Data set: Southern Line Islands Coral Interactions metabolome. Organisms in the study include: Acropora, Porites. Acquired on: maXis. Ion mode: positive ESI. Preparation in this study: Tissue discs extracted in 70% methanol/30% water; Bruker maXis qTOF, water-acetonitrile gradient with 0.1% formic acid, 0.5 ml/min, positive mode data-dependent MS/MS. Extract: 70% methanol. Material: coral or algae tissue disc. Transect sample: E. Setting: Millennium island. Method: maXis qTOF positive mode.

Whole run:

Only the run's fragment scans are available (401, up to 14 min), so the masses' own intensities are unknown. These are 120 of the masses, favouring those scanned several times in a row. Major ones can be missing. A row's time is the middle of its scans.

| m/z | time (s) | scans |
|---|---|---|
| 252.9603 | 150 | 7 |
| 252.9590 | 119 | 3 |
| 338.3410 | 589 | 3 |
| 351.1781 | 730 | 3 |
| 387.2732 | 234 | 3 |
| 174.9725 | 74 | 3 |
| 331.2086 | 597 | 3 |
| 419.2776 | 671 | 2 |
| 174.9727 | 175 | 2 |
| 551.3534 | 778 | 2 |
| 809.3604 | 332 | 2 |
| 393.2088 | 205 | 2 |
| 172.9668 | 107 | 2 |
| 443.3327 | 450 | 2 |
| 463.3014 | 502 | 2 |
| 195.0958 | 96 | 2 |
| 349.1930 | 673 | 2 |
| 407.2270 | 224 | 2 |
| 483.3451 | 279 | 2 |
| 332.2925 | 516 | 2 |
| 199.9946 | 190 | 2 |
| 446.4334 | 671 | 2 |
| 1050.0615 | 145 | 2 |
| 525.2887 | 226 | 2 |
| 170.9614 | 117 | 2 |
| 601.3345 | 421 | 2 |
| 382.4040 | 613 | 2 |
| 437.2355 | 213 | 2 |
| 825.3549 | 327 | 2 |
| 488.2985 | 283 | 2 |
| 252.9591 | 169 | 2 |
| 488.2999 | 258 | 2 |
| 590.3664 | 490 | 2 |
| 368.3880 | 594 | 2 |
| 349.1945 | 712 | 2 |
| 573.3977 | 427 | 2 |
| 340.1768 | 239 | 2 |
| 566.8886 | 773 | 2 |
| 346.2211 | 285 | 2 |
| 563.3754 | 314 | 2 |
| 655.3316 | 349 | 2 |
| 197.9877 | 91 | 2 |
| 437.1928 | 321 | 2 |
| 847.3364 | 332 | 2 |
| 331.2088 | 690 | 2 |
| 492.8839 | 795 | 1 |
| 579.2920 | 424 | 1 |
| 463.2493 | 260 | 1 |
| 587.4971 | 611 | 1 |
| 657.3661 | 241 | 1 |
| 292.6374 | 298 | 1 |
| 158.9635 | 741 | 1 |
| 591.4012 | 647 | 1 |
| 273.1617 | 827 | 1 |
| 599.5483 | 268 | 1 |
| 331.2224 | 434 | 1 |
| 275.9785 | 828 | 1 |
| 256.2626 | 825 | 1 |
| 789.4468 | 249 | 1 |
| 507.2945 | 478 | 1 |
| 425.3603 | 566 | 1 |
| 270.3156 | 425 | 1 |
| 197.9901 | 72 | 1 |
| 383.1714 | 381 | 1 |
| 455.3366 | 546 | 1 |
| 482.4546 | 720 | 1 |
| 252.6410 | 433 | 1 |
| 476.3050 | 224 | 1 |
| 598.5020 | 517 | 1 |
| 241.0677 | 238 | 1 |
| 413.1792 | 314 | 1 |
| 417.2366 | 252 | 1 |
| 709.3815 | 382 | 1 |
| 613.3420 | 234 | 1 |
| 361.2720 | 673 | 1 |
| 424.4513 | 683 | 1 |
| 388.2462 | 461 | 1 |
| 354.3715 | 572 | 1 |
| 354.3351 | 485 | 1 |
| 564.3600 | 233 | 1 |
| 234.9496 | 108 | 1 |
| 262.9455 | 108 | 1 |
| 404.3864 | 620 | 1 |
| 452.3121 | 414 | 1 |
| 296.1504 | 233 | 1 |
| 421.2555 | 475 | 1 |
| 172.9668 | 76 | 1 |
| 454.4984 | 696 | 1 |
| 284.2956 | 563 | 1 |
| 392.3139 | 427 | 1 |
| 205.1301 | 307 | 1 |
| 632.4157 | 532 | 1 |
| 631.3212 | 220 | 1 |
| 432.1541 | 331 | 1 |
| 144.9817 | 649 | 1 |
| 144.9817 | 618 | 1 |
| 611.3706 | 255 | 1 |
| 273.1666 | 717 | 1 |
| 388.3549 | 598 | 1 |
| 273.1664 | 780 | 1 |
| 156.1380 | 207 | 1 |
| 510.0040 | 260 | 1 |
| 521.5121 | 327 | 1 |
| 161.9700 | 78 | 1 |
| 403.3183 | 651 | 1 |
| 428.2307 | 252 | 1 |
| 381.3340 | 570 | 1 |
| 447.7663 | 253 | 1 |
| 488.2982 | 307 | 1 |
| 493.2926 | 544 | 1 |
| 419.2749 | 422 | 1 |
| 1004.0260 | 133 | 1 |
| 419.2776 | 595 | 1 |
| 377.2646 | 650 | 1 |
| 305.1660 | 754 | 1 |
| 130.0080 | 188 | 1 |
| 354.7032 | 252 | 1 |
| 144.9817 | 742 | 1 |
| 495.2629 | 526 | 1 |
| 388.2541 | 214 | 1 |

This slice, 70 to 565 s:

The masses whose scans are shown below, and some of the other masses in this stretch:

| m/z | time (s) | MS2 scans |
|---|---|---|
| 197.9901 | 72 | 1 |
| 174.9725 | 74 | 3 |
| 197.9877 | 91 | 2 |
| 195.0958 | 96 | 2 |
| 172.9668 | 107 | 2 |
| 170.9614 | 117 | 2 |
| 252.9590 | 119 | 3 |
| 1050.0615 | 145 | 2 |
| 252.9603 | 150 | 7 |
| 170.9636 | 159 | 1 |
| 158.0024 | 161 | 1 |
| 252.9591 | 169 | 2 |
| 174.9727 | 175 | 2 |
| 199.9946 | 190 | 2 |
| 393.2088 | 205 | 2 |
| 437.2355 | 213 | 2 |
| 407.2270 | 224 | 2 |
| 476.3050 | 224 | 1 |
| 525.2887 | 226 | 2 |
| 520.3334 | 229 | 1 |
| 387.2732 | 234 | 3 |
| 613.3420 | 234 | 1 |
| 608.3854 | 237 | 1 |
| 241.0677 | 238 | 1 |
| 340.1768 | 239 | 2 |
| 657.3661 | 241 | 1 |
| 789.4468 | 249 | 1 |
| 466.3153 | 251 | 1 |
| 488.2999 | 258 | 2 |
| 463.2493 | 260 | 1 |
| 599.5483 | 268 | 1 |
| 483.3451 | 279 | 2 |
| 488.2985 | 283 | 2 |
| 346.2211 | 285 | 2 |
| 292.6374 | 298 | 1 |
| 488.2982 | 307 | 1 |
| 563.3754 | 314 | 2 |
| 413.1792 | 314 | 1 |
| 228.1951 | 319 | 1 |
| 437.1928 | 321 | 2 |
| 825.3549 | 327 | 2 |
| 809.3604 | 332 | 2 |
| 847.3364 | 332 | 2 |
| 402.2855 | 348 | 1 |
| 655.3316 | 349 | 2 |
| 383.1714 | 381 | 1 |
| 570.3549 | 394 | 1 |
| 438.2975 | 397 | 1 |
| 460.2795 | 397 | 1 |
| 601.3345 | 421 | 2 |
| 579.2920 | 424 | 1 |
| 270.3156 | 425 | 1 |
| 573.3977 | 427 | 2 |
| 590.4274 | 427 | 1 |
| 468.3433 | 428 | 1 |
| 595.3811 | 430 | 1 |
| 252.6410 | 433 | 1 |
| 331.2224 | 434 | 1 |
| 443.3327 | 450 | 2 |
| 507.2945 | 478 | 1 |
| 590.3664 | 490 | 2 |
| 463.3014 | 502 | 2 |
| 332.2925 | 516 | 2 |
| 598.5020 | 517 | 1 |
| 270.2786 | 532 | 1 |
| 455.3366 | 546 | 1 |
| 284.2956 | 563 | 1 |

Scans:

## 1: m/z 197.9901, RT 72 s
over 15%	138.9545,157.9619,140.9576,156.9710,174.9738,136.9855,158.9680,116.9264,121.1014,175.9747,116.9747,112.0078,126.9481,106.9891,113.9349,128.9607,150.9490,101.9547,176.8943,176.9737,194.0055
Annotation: Likely inorganic or metal-containing ion. This scan alone may not settle the call. (p = 0.74)

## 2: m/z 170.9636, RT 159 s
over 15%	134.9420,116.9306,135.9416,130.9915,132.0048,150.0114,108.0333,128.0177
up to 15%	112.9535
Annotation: Likely inorganic or metal-containing ion. This scan alone may not settle the call. (p = 0.78)

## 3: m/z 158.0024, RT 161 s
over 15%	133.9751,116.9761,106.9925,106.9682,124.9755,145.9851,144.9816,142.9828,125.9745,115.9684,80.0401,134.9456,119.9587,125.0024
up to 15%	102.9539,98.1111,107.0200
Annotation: Likely inorganic or metal-containing ion. (p = 0.80)

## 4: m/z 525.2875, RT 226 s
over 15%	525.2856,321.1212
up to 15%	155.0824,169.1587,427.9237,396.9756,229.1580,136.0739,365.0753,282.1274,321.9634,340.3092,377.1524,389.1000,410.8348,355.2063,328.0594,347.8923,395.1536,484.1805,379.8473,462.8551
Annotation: Best ion formula, uncertain: C22H46NaO12+. Another ion of the same compound would help confirm this.

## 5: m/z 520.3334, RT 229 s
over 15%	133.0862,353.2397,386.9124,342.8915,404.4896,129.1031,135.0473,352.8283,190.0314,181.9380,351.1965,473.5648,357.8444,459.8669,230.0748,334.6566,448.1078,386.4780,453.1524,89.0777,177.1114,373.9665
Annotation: Best ion formula, uncertain: C22H50NO12+. Some main peaks are unassigned, so the spectrum may be mixed.

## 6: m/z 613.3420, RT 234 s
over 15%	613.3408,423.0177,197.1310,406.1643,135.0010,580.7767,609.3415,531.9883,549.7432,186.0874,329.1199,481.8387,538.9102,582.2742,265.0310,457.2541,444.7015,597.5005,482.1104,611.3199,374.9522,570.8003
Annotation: Best ion formula, uncertain: C26H54NaO14+. Another ion of the same compound would help confirm this. Some main peaks are unassigned, so the spectrum may be mixed.

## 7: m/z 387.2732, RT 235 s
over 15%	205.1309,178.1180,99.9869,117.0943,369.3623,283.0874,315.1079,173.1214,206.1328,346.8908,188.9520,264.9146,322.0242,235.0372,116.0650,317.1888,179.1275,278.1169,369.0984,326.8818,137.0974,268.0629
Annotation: Best ion formula, uncertain: C20H36N4NaO2+. This scan alone may not settle the call. Some main peaks are unassigned, so the spectrum may be mixed.

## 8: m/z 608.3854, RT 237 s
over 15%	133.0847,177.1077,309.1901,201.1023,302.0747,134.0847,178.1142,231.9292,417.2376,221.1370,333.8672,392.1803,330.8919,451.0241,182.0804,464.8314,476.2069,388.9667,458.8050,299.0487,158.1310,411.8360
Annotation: Best ion formula, uncertain: C26H58NO14+. Some main peaks are unassigned, so the spectrum may be mixed.

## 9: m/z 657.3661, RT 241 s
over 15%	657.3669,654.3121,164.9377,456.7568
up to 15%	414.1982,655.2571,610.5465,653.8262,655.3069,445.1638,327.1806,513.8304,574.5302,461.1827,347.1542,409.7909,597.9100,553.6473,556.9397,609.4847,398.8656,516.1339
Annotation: Best ion formula, uncertain: C28H58NaO15+. Another ion of the same compound would help confirm this.

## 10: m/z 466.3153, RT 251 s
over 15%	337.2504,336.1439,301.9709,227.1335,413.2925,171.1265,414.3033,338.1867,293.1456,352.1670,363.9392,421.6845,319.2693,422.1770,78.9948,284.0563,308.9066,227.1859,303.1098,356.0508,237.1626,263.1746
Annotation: Best ion formula, uncertain: C26H44NO6+. Some main peaks are unassigned, so the spectrum may be mixed.

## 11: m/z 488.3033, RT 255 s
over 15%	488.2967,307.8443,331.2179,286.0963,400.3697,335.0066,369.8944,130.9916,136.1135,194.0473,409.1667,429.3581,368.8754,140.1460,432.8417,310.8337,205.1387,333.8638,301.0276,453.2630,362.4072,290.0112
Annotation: Best ion formula, uncertain: C26H43NNaO6+. Another ion of the same compound would help confirm this. Some main peaks are unassigned, so the spectrum may be mixed.

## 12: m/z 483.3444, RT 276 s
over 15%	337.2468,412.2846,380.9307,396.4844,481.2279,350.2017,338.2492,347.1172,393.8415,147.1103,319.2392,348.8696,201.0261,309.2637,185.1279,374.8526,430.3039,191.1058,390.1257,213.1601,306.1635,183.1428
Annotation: [M+NH4]+ of C26H43NO6; a weak lead is glycocholic acid, CC(CCC(=O)NCC(=O)O)C1CCC2C3C(O)CC4CC(O)CCC4(C)C3CC(O)C12C or something close to it.

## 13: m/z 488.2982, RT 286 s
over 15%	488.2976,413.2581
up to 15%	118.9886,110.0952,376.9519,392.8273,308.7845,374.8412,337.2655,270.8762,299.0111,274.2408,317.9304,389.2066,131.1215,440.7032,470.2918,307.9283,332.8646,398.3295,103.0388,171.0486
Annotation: Elutes with scan 12, and the two masses fit one molecule, C26H43NO6, as [M+NH4]+ there and [M+Na]+ here. That would make the ion C26H43NNaO6+.

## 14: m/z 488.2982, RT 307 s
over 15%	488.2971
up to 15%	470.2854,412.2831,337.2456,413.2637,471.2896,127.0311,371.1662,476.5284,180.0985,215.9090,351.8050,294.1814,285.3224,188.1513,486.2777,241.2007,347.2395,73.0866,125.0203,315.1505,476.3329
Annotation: Best ion formula, uncertain: C26H43NNaO6+.

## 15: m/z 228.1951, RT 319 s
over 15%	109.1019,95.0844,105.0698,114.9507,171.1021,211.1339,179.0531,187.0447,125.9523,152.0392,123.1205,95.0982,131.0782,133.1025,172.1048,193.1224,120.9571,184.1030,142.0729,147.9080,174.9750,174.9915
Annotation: Best ion formula, uncertain: C13H26NO2+. Some main peaks are unassigned, so the spectrum may be mixed.

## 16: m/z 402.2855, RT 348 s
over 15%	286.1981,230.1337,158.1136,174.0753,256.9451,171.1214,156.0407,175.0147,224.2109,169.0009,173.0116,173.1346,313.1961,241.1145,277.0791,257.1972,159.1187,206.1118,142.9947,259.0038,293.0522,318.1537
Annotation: Best ion formula, uncertain: C21H40NO6+. This scan alone may not settle the call. Some main peaks are unassigned, so the spectrum may be mixed.

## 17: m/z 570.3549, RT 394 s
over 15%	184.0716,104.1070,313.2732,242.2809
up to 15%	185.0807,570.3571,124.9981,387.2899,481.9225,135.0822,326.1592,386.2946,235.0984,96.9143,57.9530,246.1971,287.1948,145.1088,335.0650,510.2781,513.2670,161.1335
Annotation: C30H53NO7P+; most likely C30H52NO7P as [M+H]+. No structure assigned. (p = 0.84). Likely class: Glycerophospholipids.
Peaks:
  570.3571 C30H53NO7P+ precursor
  387.2899 C25H39O3+
  313.2732 C19H37O3+
  235.0984 C13H15O4+
  185.0807 C9H13O4+
  184.0716 C5H15NO4P+
  161.1335 C12H17+
  135.0822 C9H11O+
  124.9981 C2H6O4P+
  104.1070 C5H14NO+

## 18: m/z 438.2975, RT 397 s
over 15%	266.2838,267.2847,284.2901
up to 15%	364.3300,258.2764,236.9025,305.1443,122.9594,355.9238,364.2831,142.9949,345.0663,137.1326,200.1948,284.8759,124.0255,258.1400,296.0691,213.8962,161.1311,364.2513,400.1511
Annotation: Tentatively the lipid LPE O-16:1 (C21H44NO6P, [M+H]+). (p = 0.58).
Peaks:
  266.2838 C18H36N+
  258.2764 C16H36NO+
  161.1311 C12H17+
  137.1326 C10H17+

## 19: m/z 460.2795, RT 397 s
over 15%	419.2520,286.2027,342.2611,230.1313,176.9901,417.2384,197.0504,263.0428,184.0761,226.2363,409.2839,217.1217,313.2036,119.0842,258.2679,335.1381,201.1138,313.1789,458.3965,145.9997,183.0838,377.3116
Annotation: Appears at about the same time as scan 18, and the two masses fit one molecule, C21H44NO6P, as [M+H]+ there and [M+Na]+ here. That would make the ion C21H44NNaO6P+.

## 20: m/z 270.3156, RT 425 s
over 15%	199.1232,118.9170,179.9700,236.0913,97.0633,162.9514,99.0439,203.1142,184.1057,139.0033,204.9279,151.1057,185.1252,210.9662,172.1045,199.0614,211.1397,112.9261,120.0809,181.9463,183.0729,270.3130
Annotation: Best ion formula, uncertain: C18H40N+. Some main peaks are unassigned, so the spectrum may be mixed.

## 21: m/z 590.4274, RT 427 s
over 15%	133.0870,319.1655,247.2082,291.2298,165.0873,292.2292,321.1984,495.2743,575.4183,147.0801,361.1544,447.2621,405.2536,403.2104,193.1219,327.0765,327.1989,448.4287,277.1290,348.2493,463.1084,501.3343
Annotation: Best ion formula, uncertain: C31H60NO9+. Some main peaks are unassigned, so the spectrum may be mixed.

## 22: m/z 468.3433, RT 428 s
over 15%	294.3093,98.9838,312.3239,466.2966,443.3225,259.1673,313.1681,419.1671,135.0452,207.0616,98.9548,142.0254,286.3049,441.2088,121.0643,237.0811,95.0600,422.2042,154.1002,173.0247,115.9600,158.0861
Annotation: Best ion formula, uncertain: C23H51NO6P+. This scan alone may not settle the call.

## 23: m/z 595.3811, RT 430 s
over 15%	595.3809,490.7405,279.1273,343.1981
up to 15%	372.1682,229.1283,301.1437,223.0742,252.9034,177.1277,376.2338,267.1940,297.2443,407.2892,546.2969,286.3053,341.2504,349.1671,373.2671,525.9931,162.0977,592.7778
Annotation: Best ion formula, uncertain: C31H56NaO9+. Another ion of the same compound would help confirm this. Some main peaks are unassigned, so the spectrum may be mixed.

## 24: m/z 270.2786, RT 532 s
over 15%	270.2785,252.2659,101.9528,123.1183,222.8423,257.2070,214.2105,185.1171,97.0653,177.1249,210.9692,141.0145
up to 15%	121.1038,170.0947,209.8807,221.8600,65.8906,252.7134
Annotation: Best ion formula, uncertain: C17H36NO+. Some main peaks are unassigned, so the spectrum may be mixed.

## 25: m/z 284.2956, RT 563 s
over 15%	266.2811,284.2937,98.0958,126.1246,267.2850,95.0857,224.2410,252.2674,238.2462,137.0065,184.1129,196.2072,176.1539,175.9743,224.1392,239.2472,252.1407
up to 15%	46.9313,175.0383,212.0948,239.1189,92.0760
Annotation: Best ion formula, uncertain: C18H38NO+. Some main peaks are unassigned, so the spectrum may be mixed.

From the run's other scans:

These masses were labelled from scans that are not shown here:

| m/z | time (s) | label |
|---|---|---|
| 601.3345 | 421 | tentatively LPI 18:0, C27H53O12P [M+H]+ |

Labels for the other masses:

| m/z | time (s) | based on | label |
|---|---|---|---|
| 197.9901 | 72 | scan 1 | probably an inorganic or metal-containing ion |
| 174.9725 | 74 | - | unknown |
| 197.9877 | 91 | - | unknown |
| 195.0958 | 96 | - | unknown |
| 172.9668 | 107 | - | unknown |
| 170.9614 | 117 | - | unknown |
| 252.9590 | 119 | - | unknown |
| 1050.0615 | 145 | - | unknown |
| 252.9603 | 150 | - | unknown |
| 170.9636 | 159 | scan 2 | probably an inorganic or metal-containing ion |
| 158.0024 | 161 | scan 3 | probably an inorganic or metal-containing ion |
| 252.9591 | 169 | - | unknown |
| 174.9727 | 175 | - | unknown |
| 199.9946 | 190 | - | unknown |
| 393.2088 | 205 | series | probably an ethoxylated polymer, one of a series 44.026 Da apart in neutral mass |
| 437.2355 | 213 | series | probably an ethoxylated polymer, one of a series 44.026 Da apart in neutral mass |
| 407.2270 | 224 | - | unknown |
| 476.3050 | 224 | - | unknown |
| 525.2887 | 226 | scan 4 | tentatively C22H46NaO12+, in a PEG-type series, so probably a contaminant |
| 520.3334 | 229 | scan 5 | tentatively C22H50NO12+ (the spectrum may be mixed) |
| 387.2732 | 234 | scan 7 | tentatively C20H36N4NaO2+ (the spectrum may be mixed) |
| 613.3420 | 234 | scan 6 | tentatively C26H54NaO14+ (the spectrum may be mixed), in a PEG-type series, so probably a contaminant |
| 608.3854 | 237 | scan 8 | tentatively C26H58NO14+ (the spectrum may be mixed) |
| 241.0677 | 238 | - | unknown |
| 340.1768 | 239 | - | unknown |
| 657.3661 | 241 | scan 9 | tentatively C28H58NaO15+, in a PEG-type series, so probably a contaminant |
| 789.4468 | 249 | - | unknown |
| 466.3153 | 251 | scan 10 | tentatively C26H44NO6+ (the spectrum may be mixed) |
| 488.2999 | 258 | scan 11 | tentatively C26H43NNaO6+ (the spectrum may be mixed) |
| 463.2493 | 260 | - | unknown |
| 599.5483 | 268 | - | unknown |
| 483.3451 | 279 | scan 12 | tentatively glycocholic acid or an isomer, C26H43NO6 [M+NH4]+ |
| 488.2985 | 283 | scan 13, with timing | probably [M+Na]+ of the molecule that gives 483.3451 (tentatively glycocholic acid or an isomer) |
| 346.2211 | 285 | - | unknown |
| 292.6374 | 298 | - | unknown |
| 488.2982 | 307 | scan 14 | tentatively C26H43NNaO6+ |
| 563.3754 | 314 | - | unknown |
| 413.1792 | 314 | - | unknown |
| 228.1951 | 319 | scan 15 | tentatively C13H26NO2+ (the spectrum may be mixed) |
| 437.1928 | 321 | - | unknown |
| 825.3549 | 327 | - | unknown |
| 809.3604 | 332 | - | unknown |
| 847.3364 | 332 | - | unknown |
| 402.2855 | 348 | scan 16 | tentatively C21H40NO6+ (the spectrum may be mixed) |
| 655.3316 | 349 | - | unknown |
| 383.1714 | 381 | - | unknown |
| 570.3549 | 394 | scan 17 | probably C30H52NO7P [M+H]+ |
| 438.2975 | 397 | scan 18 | tentatively LPE O-16:1, C21H44NO6P [M+H]+ |
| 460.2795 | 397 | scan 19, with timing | probably [M+Na]+ of the molecule that gives 438.2975 (tentatively LPE O-16:1) |
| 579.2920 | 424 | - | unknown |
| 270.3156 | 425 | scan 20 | tentatively C18H40N+ (the spectrum may be mixed) |
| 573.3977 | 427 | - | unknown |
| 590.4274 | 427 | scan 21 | tentatively C31H60NO9+ (the spectrum may be mixed) |
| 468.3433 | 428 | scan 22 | tentatively C23H51NO6P+ |
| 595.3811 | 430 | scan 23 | tentatively C31H56NaO9+ (the spectrum may be mixed) |
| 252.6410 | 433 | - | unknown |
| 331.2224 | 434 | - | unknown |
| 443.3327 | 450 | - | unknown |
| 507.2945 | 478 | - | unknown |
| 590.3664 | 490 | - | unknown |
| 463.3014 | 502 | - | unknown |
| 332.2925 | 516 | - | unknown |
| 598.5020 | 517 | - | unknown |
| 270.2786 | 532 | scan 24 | tentatively C17H36NO+ (the spectrum may be mixed) |
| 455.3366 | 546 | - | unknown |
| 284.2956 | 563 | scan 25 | tentatively C18H38NO+ (the spectrum may be mixed) |

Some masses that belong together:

- At 279 s, 2 masses probably come from one molecule, tentatively glycocholic acid or an isomer (C26H43NO6): 483.3451 [M+NH4]+ and 488.2985 [M+Na]+.
- At 397 s, 2 masses probably come from one molecule, tentatively LPE O-16:1 (C21H44NO6P): 438.2975 [M+H]+ and 460.2795 [M+Na]+.